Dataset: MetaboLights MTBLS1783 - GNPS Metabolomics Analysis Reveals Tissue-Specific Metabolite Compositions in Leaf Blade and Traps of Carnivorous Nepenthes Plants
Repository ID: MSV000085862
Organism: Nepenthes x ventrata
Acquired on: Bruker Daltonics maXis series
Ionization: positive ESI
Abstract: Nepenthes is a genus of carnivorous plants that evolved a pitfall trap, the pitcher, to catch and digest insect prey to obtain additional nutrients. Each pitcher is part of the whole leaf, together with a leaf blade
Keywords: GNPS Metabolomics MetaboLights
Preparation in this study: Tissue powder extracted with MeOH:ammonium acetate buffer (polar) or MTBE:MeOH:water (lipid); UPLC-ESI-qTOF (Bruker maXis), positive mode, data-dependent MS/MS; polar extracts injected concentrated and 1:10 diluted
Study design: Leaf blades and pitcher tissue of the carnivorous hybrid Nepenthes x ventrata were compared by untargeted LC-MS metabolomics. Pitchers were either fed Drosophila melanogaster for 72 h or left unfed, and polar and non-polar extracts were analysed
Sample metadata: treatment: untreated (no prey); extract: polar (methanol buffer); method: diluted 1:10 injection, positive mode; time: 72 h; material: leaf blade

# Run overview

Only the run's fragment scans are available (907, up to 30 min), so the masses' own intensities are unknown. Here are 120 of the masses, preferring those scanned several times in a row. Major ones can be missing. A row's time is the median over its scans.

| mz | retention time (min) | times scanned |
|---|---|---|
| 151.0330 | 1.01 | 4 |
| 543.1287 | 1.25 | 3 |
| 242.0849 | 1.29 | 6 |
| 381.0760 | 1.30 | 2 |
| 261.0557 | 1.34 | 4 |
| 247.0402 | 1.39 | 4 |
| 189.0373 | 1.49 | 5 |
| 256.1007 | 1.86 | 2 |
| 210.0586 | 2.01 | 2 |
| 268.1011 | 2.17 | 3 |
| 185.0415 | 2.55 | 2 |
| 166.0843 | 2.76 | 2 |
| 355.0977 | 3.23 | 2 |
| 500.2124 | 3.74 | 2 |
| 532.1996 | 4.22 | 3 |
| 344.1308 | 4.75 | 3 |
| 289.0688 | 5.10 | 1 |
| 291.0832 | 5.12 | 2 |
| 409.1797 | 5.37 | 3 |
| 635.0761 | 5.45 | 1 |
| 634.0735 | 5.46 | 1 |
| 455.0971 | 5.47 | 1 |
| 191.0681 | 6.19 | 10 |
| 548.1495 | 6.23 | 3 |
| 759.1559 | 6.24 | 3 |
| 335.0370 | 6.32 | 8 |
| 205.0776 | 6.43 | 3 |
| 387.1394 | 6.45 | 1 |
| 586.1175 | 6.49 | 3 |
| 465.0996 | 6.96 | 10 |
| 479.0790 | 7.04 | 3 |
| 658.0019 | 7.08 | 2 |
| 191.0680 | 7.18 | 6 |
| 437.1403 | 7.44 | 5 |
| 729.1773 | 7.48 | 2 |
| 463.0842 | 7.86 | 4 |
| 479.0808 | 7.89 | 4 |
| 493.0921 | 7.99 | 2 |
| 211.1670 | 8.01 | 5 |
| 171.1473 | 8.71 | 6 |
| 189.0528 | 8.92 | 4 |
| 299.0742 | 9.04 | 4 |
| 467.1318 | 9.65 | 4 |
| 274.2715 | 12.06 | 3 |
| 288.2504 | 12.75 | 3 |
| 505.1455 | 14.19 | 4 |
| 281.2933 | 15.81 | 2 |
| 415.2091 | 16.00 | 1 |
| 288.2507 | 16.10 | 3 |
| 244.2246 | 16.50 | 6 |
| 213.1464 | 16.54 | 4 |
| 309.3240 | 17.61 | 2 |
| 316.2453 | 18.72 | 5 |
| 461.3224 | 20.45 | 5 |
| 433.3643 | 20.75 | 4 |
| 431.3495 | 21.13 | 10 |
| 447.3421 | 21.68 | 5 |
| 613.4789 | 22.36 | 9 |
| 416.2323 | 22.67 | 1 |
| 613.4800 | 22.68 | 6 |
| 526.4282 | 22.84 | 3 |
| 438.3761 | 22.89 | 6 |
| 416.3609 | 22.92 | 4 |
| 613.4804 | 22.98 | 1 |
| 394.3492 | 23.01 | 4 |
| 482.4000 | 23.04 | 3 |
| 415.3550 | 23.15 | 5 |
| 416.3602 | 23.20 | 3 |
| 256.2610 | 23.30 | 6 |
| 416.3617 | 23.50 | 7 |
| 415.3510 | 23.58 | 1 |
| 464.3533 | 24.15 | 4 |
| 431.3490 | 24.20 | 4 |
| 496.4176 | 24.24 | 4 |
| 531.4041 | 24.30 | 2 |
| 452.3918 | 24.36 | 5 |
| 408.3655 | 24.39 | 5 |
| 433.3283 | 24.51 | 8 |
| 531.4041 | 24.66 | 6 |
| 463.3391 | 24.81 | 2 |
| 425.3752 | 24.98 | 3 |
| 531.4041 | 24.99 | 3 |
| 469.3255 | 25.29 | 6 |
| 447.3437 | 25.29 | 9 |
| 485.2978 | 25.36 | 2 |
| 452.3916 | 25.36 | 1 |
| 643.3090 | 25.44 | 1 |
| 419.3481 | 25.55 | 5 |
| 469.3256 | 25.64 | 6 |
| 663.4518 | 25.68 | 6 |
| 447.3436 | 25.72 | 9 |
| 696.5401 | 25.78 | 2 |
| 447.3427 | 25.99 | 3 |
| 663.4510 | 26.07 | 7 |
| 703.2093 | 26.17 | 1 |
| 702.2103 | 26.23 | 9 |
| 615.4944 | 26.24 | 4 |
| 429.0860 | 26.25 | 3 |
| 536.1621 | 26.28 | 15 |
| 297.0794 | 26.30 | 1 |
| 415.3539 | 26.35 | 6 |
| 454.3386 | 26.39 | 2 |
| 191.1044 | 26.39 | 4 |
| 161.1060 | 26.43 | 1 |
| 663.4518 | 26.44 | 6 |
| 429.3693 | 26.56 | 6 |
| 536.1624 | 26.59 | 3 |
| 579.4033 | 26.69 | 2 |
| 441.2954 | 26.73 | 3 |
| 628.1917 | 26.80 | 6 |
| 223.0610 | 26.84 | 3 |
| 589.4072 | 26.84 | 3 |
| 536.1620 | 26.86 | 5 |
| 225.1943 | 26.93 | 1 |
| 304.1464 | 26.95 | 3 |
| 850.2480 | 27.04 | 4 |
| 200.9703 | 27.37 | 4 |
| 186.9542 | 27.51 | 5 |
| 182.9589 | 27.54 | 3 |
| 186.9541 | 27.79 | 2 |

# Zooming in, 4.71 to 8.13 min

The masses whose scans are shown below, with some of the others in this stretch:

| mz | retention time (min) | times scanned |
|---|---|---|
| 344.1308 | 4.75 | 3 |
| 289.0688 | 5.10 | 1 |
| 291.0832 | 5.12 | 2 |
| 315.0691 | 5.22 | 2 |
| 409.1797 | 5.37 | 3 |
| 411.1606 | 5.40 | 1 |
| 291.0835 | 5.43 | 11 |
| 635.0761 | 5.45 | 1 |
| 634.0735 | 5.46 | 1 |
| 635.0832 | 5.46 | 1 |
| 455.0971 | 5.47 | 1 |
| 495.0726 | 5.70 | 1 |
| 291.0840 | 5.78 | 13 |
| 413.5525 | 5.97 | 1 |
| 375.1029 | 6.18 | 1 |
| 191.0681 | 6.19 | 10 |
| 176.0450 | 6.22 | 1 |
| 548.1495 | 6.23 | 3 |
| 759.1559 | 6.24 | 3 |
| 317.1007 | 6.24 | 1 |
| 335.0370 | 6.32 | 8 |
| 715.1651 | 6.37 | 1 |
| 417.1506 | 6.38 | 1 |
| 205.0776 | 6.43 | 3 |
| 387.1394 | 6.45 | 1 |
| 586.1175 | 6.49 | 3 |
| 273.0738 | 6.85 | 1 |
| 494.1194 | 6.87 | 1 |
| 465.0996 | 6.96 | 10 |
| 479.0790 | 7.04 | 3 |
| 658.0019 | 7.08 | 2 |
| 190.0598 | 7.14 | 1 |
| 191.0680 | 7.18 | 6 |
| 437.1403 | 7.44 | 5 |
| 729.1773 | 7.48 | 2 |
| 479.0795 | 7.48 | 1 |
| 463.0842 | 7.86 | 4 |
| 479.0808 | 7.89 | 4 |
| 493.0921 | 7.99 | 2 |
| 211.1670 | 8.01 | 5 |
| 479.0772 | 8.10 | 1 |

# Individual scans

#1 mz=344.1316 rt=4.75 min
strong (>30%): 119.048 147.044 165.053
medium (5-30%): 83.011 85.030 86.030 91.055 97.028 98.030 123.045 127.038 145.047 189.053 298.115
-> C15H22NO8+; most likely C15H18O8 as [M+NH4]+. No structure assigned.
Assigned peaks:
189.053 C11H9O3+
165.053 C9H9O3+
147.044 C9H7O2+
127.038 C6H7O3+
123.045 C7H7O2+
119.048 C8H7O+
97.028 C5H5O2+
91.055 C7H7+
85.030 C4H5O2+
Possible structures for C15H18O8 [M+NH4]+ (probability):
Coumaroyl Hexoside, O=C(C=Cc1ccc(O)cc1)OC1OC(CO)C(O)C(O)C1O 5%
O=C(O)C=Cc1ccccc1OC1OC(CO)C(O)C(O)C1O 4%
O=C(C=Cc1ccccc1O)OC1OC(CO)C(O)C(O)C1O 4%
none of these 87%

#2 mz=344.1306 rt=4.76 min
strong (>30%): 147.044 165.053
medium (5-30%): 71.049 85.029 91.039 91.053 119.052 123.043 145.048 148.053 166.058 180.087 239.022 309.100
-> C15H22NO8+; most likely C15H18O8 as [M+NH4]+. No structure assigned.
Assigned peaks:
180.087 C6H14NO5+
148.053 C9H8O2+•
147.044 C9H7O2+
145.048 C6H9O4+
123.043 C7H7O2+
91.053 C7H7+
91.039 C3H7O3+
85.029 C4H5O2+
71.049 C4H7O+

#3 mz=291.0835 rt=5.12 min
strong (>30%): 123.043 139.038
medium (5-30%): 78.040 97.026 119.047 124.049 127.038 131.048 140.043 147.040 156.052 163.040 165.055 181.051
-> [M+H]+ of C15H14O6; best candidate, uncertain: epicatechin, Oc1cc(O)c2c(c1)OC(c1ccc(O)c(O)c1)C(O)C2.
Assigned peaks:
165.055 C9H9O3+
139.038 C7H7O3+
131.048 C9H7O+
127.038 C6H7O3+
123.043 C7H7O2+
Possible structures for C15H14O6 [M+H]+ (probability):
epicatechin, Oc1cc(O)c2c(c1)OC(c1ccc(O)c(O)c1)C(O)C2 58%
none of these 42%

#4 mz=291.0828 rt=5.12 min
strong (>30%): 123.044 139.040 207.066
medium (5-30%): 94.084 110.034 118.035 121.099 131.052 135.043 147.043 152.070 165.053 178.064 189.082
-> [M+H]+ of C15H14O6; best candidate, uncertain: epicatechin, Oc1cc(O)c2c(c1)OC(c1ccc(O)c(O)c1)C(O)C2. This scan alone may not settle the call.
Assigned peaks:
207.066 C11H11O4+ (loss of C4H4O2)
178.064 C10H10O3+•
165.053 C9H9O3+
147.043 C9H7O2+
139.040 C7H7O3+
135.043 C8H7O2+
123.044 C7H7O2+
Possible structures for C15H14O6 [M+H]+ (probability):
epicatechin, Oc1cc(O)c2c(c1)OC(c1ccc(O)c(O)c1)C(O)C2 53%
none of these 47%

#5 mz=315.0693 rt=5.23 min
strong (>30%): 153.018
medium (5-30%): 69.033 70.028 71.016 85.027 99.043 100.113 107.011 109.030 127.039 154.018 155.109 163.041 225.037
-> Tentative composition C13H15O9+.
Assigned peaks:
225.037 C10H9O6+ (loss of C3H6O3)
153.018 C7H5O4+
127.039 C6H7O3+
99.043 C5H7O2+
85.027 C4H5O2+
69.033 C4H5O+

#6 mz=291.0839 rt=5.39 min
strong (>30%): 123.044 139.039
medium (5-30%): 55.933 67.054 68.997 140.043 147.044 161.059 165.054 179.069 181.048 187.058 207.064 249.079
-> [M+H]+ of C15H14O6. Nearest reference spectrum epicatechin, c1c(O)cc(O)c2c1OC(c1ccc(O)c(O)c1)C(O)C2; the fit is partial, so an isomer is as likely. The isomer 3`,4,4`,5,7-Pentahydroxyflavan (Oc1cc(O)c2c(c1)OC(c1ccc(O)c(O)c1)CC2O) fits about as well.
Assigned peaks:
207.064 C11H11O4+ (loss of C4H4O2)
181.048 C9H9O4+
165.054 C9H9O3+
161.059 C10H9O2+
147.044 C9H7O2+
139.039 C7H7O3+
123.044 C7H7O2+
67.054 C5H7+

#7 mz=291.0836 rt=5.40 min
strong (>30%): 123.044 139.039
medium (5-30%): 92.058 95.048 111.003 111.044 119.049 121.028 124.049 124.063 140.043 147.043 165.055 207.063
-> Level 3: C15H14O6 | [M+H]+ | epicatechin or isomer | Oc1cc(O)c2c(c1)OC(c1ccc(O)c(O)c1)C(O)C2 Ambiguous: 3`,4,4`,5,7-Pentahydroxyflavan (Oc1cc(O)c2c(c1)OC(c1ccc(O)c(O)c1)CC2O) fits too.
Assigned peaks:
165.055 C9H9O3+
147.043 C9H7O2+
139.039 C7H7O3+
123.044 C7H7O2+
119.049 C8H7O+
111.044 C6H7O2+
95.048 C6H7O+

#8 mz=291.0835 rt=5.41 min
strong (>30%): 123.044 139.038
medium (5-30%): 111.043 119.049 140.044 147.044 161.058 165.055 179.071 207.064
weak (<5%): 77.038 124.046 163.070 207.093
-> epicatechin, C15H14O6, [M+H]+, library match (level 2). SMILES Oc1cc(O)c2c(c1)OC(c1ccc(O)c(O)c1)C(O)C2 Alternative with the same formula: 3`,4,4`,5,7-Pentahydroxyflavan (Oc1cc(O)c2c(c1)OC(c1ccc(O)c(O)c1)CC2O). Belongs to Phenylpropanoids and polyketides > Flavonoids.
Assigned peaks:
207.064 C11H11O4+ (loss of C4H4O2)
179.071 C10H11O3+
165.055 C9H9O3+
147.044 C9H7O2+
139.038 C7H7O3+
123.044 C7H7O2+
119.049 C8H7O+

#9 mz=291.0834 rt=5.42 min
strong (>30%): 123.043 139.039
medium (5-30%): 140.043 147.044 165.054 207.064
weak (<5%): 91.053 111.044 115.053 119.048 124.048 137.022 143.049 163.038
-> Putatively epicatechin (C15H14O6, [M+H]+): Oc1cc(O)c2c(c1)OC(c1ccc(O)c(O)c1)C(O)C2 Alternative with the same formula: 3`,4,4`,5,7-Pentahydroxyflavan (Oc1cc(O)c2c(c1)OC(c1ccc(O)c(O)c1)CC2O).
Assigned peaks:
207.064 C11H11O4+ (loss of C4H4O2)
165.054 C9H9O3+
163.038 C9H7O3+
147.044 C9H7O2+
143.049 C10H7O+
139.039 C7H7O3+
137.022 C7H5O3+
123.043 C7H7O2+
115.053 C9H7+
111.044 C6H7O2+
91.053 C7H7+

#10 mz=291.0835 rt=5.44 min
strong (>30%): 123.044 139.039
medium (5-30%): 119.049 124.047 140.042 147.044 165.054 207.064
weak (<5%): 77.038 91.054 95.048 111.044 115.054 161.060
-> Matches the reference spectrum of epicatechin. Formula C15H14O6, ion [M+H]+, structure Oc1cc(O)c2c(c1)OC(c1ccc(O)c(O)c1)C(O)C2. Ambiguous: 3`,4,4`,5,7-Pentahydroxyflavan (Oc1cc(O)c2c(c1)OC(c1ccc(O)c(O)c1)CC2O) fits too.
Assigned peaks:
207.064 C11H11O4+ (loss of C4H4O2)
165.054 C9H9O3+
161.060 C10H9O2+
147.044 C9H7O2+
139.039 C7H7O3+
123.044 C7H7O2+
119.049 C8H7O+

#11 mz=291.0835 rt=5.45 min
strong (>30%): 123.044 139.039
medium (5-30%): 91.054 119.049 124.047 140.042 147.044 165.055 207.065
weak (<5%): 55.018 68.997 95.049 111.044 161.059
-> Level 2: epicatechin | C15H14O6 | [M+H]+ | Oc1cc(O)c2c(c1)OC(c1ccc(O)c(O)c1)C(O)C2 Ambiguous: 3`,4,4`,5,7-Pentahydroxyflavan (Oc1cc(O)c2c(c1)OC(c1ccc(O)c(O)c1)CC2O) fits too.
Assigned peaks:
207.065 C11H11O4+ (loss of C4H4O2)
165.055 C9H9O3+
161.059 C10H9O2+
147.044 C9H7O2+
139.039 C7H7O3+
123.044 C7H7O2+
119.049 C8H7O+
111.044 C6H7O2+
95.049 C6H7O+
91.054 C7H7+
68.997 C3HO2+
55.018 C3H3O+

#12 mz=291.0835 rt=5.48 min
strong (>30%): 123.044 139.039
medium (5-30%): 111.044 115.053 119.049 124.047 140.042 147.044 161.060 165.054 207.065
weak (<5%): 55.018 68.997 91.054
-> Level 2: epicatechin | C15H14O6 | [M+H]+ | Oc1cc(O)c2c(c1)OC(c1ccc(O)c(O)c1)C(O)C2 The spectrum does not separate it from 3`,4,4`,5,7-Pentahydroxyflavan (Oc1cc(O)c2c(c1)OC(c1ccc(O)c(O)c1)CC2O). Class: Phenylpropanoids and polyketides > Flavonoids.
Assigned peaks:
207.065 C11H11O4+ (loss of C4H4O2)
165.054 C9H9O3+
161.060 C10H9O2+
147.044 C9H7O2+
139.039 C7H7O3+
123.044 C7H7O2+
119.049 C8H7O+
115.053 C9H7+
111.044 C6H7O2+
91.054 C7H7+
68.997 C3HO2+
55.018 C3H3O+

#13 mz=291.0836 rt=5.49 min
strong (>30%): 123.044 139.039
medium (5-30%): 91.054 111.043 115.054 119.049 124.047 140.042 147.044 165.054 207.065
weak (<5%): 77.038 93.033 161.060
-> C15H14O6, seen as [M+H]+. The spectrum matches epicatechin, C1c2c(O)cc(O)cc2OC(c2ccc(O)c(O)c2)C1O (MSI level 2). Alternative with the same formula: 3`,4,4`,5,7-Pentahydroxyflavan (Oc1cc(O)c2c(c1)OC(c1ccc(O)c(O)c1)CC2O).
Assigned peaks:
207.065 C11H11O4+ (loss of C4H4O2)
165.054 C9H9O3+
161.060 C10H9O2+
147.044 C9H7O2+
139.039 C7H7O3+
123.044 C7H7O2+
119.049 C8H7O+
115.054 C9H7+
111.043 C6H7O2+
93.033 C6H5O+
91.054 C7H7+

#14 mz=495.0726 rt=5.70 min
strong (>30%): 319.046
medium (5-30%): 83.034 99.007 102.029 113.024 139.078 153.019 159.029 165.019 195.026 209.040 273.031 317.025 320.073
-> Tentative composition C21H19O14+. Likely class: Flavonoids.
Assigned peaks:
319.046 C15H11O8+
165.019 C8H5O4+
159.029 C6H7O5+
153.019 C7H5O4+
113.024 C5H5O3+
99.007 C4H3O3+
Possible structures for C21H18O14 [M+H]+ (probability):
Myricetin 3-glucuronide, O=C(O)C1OC(Oc2c(-c3cc(O)c(O)c(O)c3)oc3cc(O)cc(O)c3c2=O)C(O)C(O)C1O 11%
Hibifolin, O=C(O)C1OC(Oc2c(O)cc(O)c3c(=O)c(O)c(-c4ccc(O)c(O)c4)oc23)C(O)C(O)C1O 4%
none of these 85%

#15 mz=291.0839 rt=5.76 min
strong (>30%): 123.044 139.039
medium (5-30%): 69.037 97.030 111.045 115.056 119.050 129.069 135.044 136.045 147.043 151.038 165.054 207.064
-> C15H14O6, [M+H]+: epicatechin or an isomer (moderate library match). Oc1cc(O)c2c(c1)OC(c1ccc(O)c(O)c1)C(O)C2 The isomer 3`,4,4`,5,7-Pentahydroxyflavan (Oc1cc(O)c2c(c1)OC(c1ccc(O)c(O)c1)CC2O) fits about as well. Compound class: Phenylpropanoids and polyketides / Flavonoids.
Assigned peaks:
207.064 C11H11O4+ (loss of C4H4O2)
165.054 C9H9O3+
151.038 C8H7O3+
147.043 C9H7O2+
139.039 C7H7O3+
123.044 C7H7O2+
119.050 C8H7O+
111.045 C6H7O2+

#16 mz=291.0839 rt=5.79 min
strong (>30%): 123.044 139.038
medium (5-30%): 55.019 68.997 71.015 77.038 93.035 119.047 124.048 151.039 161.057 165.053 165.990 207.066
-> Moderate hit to epicatechin, Oc1cc(O)c2c(c1)OC(c1ccc(O)c(O)c1)C(O)C2; C15H14O6 as [M+H]+. The formula is firmer than the structure. Alternative with the same formula: 3`,4,4`,5,7-Pentahydroxyflavan (Oc1cc(O)c2c(c1)OC(c1ccc(O)c(O)c1)CC2O).
Assigned peaks:
207.066 C11H11O4+ (loss of C4H4O2)
165.053 C9H9O3+
151.039 C8H7O3+
139.038 C7H7O3+
123.044 C7H7O2+

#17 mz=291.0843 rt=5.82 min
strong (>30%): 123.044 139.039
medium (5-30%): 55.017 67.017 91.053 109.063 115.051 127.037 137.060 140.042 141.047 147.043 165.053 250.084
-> Level 3: C15H14O6 | [M+H]+ | epicatechin or isomer | Oc1cc(O)c2c(c1)OC(c1ccc(O)c(O)c1)C(O)C2 The isomer 3`,4,4`,5,7-Pentahydroxyflavan (Oc1cc(O)c2c(c1)OC(c1ccc(O)c(O)c1)CC2O) fits about as well. (Phenylpropanoids and polyketides / Flavonoids).
Assigned peaks:
165.053 C9H9O3+
147.043 C9H7O2+
139.039 C7H7O3+
123.044 C7H7O2+

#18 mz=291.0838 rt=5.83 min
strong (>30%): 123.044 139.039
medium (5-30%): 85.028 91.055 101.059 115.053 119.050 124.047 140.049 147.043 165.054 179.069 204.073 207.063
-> C15H14O6, [M+H]+: epicatechin or an isomer (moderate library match). Oc1cc(O)c2c(c1)OC(c1ccc(O)c(O)c1)C(O)C2 Ambiguous: 3`,4,4`,5,7-Pentahydroxyflavan (Oc1cc(O)c2c(c1)OC(c1ccc(O)c(O)c1)CC2O) fits too. Belongs to Flavonoids.
Assigned peaks:
207.063 C11H11O4+ (loss of C4H4O2)
179.069 C10H11O3+
165.054 C9H9O3+
147.043 C9H7O2+
139.039 C7H7O3+
123.044 C7H7O2+

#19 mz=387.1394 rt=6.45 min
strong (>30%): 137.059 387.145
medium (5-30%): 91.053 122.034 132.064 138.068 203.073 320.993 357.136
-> Tentative composition C21H23O7+. This scan alone may not settle the call.
Assigned peaks:
387.145 C21H23O7+ (precursor)
137.059 C8H9O2+

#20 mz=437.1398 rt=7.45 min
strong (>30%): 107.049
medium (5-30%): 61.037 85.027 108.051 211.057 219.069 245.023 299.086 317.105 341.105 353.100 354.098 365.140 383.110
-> [M+H]+ of C21H24O10; best candidate, uncertain: Nothofagin, O=C(CCc1ccc(O)cc1)c1c(O)cc(O)c(C2OC(CO)C(O)C(O)C2O)c1O. This scan alone may not settle the call.
Assigned peaks:
383.110 C21H19O7+ (loss of 3 H2O)
353.100 C20H17O6+
107.049 C7H7O+
85.027 C4H5O2+
Possible structures for C21H24O10 [M+H]+ (probability):
Nothofagin, O=C(CCc1ccc(O)cc1)c1c(O)cc(O)c(C2OC(CO)C(O)C(O)C2O)c1O 51%
none of these 49%

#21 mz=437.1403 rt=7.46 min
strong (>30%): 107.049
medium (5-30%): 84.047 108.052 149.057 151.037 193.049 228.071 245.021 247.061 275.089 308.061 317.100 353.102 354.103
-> [M+H]+ of C21H24O10; a weak lead is Phloridzin, O=C(CCc1ccc(O)cc1)c1c(O)cc(O)cc1OC1OC(CO)C(O)C(O)C1O or something close to it. Likely class: Flavonoids.
Assigned peaks:
353.102 C20H17O6+
317.100 C17H17O6+
247.061 C13H11O5+
193.049 C10H9O4+
107.049 C7H7O+
Possible structures for C21H24O10 [M+H]+ (probability):
Phloridzin, O=C(CCc1ccc(O)cc1)c1c(O)cc(O)cc1OC1OC(CO)C(O)C(O)C1O 10%
O=C(CCc1cccc(O)c1)c1c(O)cc(O)cc1OC1OC(CO)C(O)C(O)C1O 5%
O=C(CCc1ccc(OC2OC(CO)C(O)C(O)C2O)cc1)c1c(O)cc(O)cc1O 3%
O=C(CCc1ccc(O)cc1)c1c(O)cc(O)cc1OC1OC(O)C(O)C(CO)C1O 3%
none of these 79%

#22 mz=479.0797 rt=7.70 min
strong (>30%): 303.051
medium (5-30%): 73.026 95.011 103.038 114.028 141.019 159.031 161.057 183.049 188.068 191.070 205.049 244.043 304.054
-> [M+H]+ of C21H18O13; probably Quercetin-3-O-glucuronide, O=C(O)C1OC(Oc2c(-c3ccc(O)c(O)c3)oc3cc(O)cc(O)c3c2=O)C(O)C(O)C1O or a near isomer. Likely class: Flavonoids.
Assigned peaks:
303.051 C15H11O7+
205.049 C11H9O4+
191.070 C11H11O3+
183.049 C5H11O7+
141.019 C6H5O4+
103.038 C4H7O3+
95.011 C5H3O2+

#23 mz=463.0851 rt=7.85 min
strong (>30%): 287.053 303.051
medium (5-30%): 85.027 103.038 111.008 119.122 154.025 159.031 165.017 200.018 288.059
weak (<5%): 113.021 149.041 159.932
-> [M+H]+ of C21H18O12; a weak lead is Kaempferol 3-glucuronide, O=C(O)C1OC(Oc2c(-c3ccc(O)cc3)oc3cc(O)cc(O)c3c2=O)C(O)C(O)C1O or something close to it.
Assigned peaks:
303.051 C15H11O7+
287.053 C15H11O6+
165.017 C8H5O4+
111.008 C5H3O3+
103.038 C4H7O3+
85.027 C4H5O2+
Possible structures for C21H18O12 [M+H]+ (probability):
Kaempferol 3-glucuronide, O=C(O)C1OC(Oc2c(-c3ccc(O)cc3)oc3cc(O)cc(O)c3c2=O)C(O)C(O)C1O 18%
O=CC(O)C(O)C(O)C(O)C(=O)Oc1c(-c2ccc(O)cc2)oc2cc(O)cc(O)c2c1=O 6%
none of these 76%

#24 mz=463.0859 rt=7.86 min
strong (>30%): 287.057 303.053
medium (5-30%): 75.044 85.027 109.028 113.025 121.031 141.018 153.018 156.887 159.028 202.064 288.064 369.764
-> [M+H]+ of C21H18O12; a weak lead is Kaempferol 3-glucuronide, O=C(O)C1OC(Oc2c(-c3ccc(O)cc3)oc3cc(O)cc(O)c3c2=O)C(O)C(O)C1O or something close to it. Likely class: Flavonoids.
Assigned peaks:
288.064 C15H12O6+•
287.057 C15H11O6+
159.028 C6H7O5+
153.018 C7H5O4+
141.018 C6H5O4+
109.028 C6H5O2+
85.027 C4H5O2+
75.044 C3H7O2+
Possible structures for C21H18O12 [M+H]+ (probability):
Kaempferol 3-glucuronide, O=C(O)C1OC(Oc2c(-c3ccc(O)cc3)oc3cc(O)cc(O)c3c2=O)C(O)C(O)C1O 19%
O=CC(O)C(O)C(O)C(O)C(=O)Oc1c(-c2ccc(O)cc2)oc2cc(O)cc(O)c2c1=O 6%
none of these 75%

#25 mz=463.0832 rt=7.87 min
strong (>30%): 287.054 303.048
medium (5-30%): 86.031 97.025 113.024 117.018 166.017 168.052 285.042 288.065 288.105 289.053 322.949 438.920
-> C21H19O12+; most likely C21H18O12 as [M+H]+. No structure assigned. Likely class: Flavonoids.
Assigned peaks:
303.048 C15H11O7+
289.053 C11H13O9+
288.065 C15H12O6+•
287.054 C15H11O6+
117.018 C4H5O4+
113.024 C5H5O3+

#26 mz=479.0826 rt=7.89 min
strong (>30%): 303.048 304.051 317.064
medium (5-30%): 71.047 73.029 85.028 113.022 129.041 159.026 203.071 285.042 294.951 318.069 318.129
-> [M+H]+ of C21H18O13; a weak lead is Quercetin-3-O-glucuronide, O=C(O)C1OC(Oc2c(-c3ccc(O)c(O)c3)oc3cc(O)cc(O)c3c2=O)C(O)C(O)C1O or something close to it. This scan alone may not settle the call.
Assigned peaks:
317.064 C16H13O7+
303.048 C15H11O7+
203.071 C12H11O3+
113.022 C5H5O3+
85.028 C4H5O2+
73.029 C3H5O2+

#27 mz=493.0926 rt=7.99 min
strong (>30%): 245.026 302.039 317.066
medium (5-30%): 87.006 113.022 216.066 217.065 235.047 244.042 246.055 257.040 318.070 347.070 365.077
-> Tentative composition C22H21O13+. This scan alone may not settle the call.

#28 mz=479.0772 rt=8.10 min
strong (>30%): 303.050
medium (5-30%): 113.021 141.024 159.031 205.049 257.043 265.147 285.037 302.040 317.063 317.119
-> [M+H]+ of C21H18O13; a weak lead is Quercetin-3-O-glucuronide, O=C(O)C1OC(Oc2c(-c3ccc(O)c(O)c3)oc3cc(O)cc(O)c3c2=O)C(O)C(O)C1O or something close to it. Likely class: Flavonoids.
Assigned peaks:
317.063 C16H13O7+
303.050 C15H11O7+
285.037 C15H9O6+
257.043 C14H9O5+
205.049 C11H9O4+
Possible structures for C21H18O13 [M+H]+ (probability):
Quercetin-3-O-glucuronide, O=C(O)C1OC(Oc2c(-c3ccc(O)c(O)c3)oc3cc(O)cc(O)c3c2=O)C(O)C(O)C1O 35%
none of these 65%

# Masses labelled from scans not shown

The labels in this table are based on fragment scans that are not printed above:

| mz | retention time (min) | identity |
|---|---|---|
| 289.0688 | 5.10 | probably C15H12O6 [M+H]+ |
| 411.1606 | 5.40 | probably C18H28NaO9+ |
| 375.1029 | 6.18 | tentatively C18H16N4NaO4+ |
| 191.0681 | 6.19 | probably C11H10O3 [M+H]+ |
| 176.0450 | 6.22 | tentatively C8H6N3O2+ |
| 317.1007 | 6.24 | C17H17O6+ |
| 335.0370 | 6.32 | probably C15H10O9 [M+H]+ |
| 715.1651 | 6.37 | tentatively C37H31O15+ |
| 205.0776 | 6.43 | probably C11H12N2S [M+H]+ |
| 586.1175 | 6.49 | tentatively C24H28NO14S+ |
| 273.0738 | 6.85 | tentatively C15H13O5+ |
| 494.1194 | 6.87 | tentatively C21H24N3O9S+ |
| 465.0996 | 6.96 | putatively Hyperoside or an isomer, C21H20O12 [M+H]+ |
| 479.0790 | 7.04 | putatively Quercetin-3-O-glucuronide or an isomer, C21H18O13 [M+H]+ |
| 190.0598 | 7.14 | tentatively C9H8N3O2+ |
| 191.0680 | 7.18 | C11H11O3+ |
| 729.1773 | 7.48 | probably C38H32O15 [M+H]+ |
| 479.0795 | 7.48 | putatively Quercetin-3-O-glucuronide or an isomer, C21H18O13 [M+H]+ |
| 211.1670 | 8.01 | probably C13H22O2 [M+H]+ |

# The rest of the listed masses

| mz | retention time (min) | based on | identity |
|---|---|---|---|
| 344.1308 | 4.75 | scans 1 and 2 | probably C15H18O8 [M+NH4]+ |
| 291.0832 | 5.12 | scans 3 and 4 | tentatively epicatechin, C15H14O6 [M+H]+ |
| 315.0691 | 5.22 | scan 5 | tentatively C13H15O9+ |
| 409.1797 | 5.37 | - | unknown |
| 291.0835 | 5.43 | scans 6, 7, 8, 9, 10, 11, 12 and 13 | putatively epicatechin or an isomer, C15H14O6 [M+H]+ |
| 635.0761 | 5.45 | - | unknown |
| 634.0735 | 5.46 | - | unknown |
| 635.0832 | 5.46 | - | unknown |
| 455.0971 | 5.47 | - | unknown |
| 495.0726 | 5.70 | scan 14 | tentatively C21H19O14+ |
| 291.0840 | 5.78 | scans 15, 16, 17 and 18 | tentatively epicatechin or an isomer, C15H14O6 [M+H]+ |
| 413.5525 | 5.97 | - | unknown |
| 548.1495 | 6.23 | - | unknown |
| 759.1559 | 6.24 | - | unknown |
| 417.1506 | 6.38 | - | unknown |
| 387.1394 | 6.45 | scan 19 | tentatively C21H23O7+ |
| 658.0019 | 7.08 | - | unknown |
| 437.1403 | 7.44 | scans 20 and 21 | tentatively Nothofagin, C21H24O10 [M+H]+ |
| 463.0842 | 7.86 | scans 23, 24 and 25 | tentatively Kaempferol 3-glucuronide or an isomer, C21H18O12 [M+H]+ |
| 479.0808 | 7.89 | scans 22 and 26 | likely Quercetin-3-O-glucuronide or an isomer, C21H18O13 [M+H]+ |
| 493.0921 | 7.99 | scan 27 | tentatively C22H21O13+ |
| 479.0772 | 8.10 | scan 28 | tentatively Quercetin-3-O-glucuronide or an isomer, C21H18O13 [M+H]+ |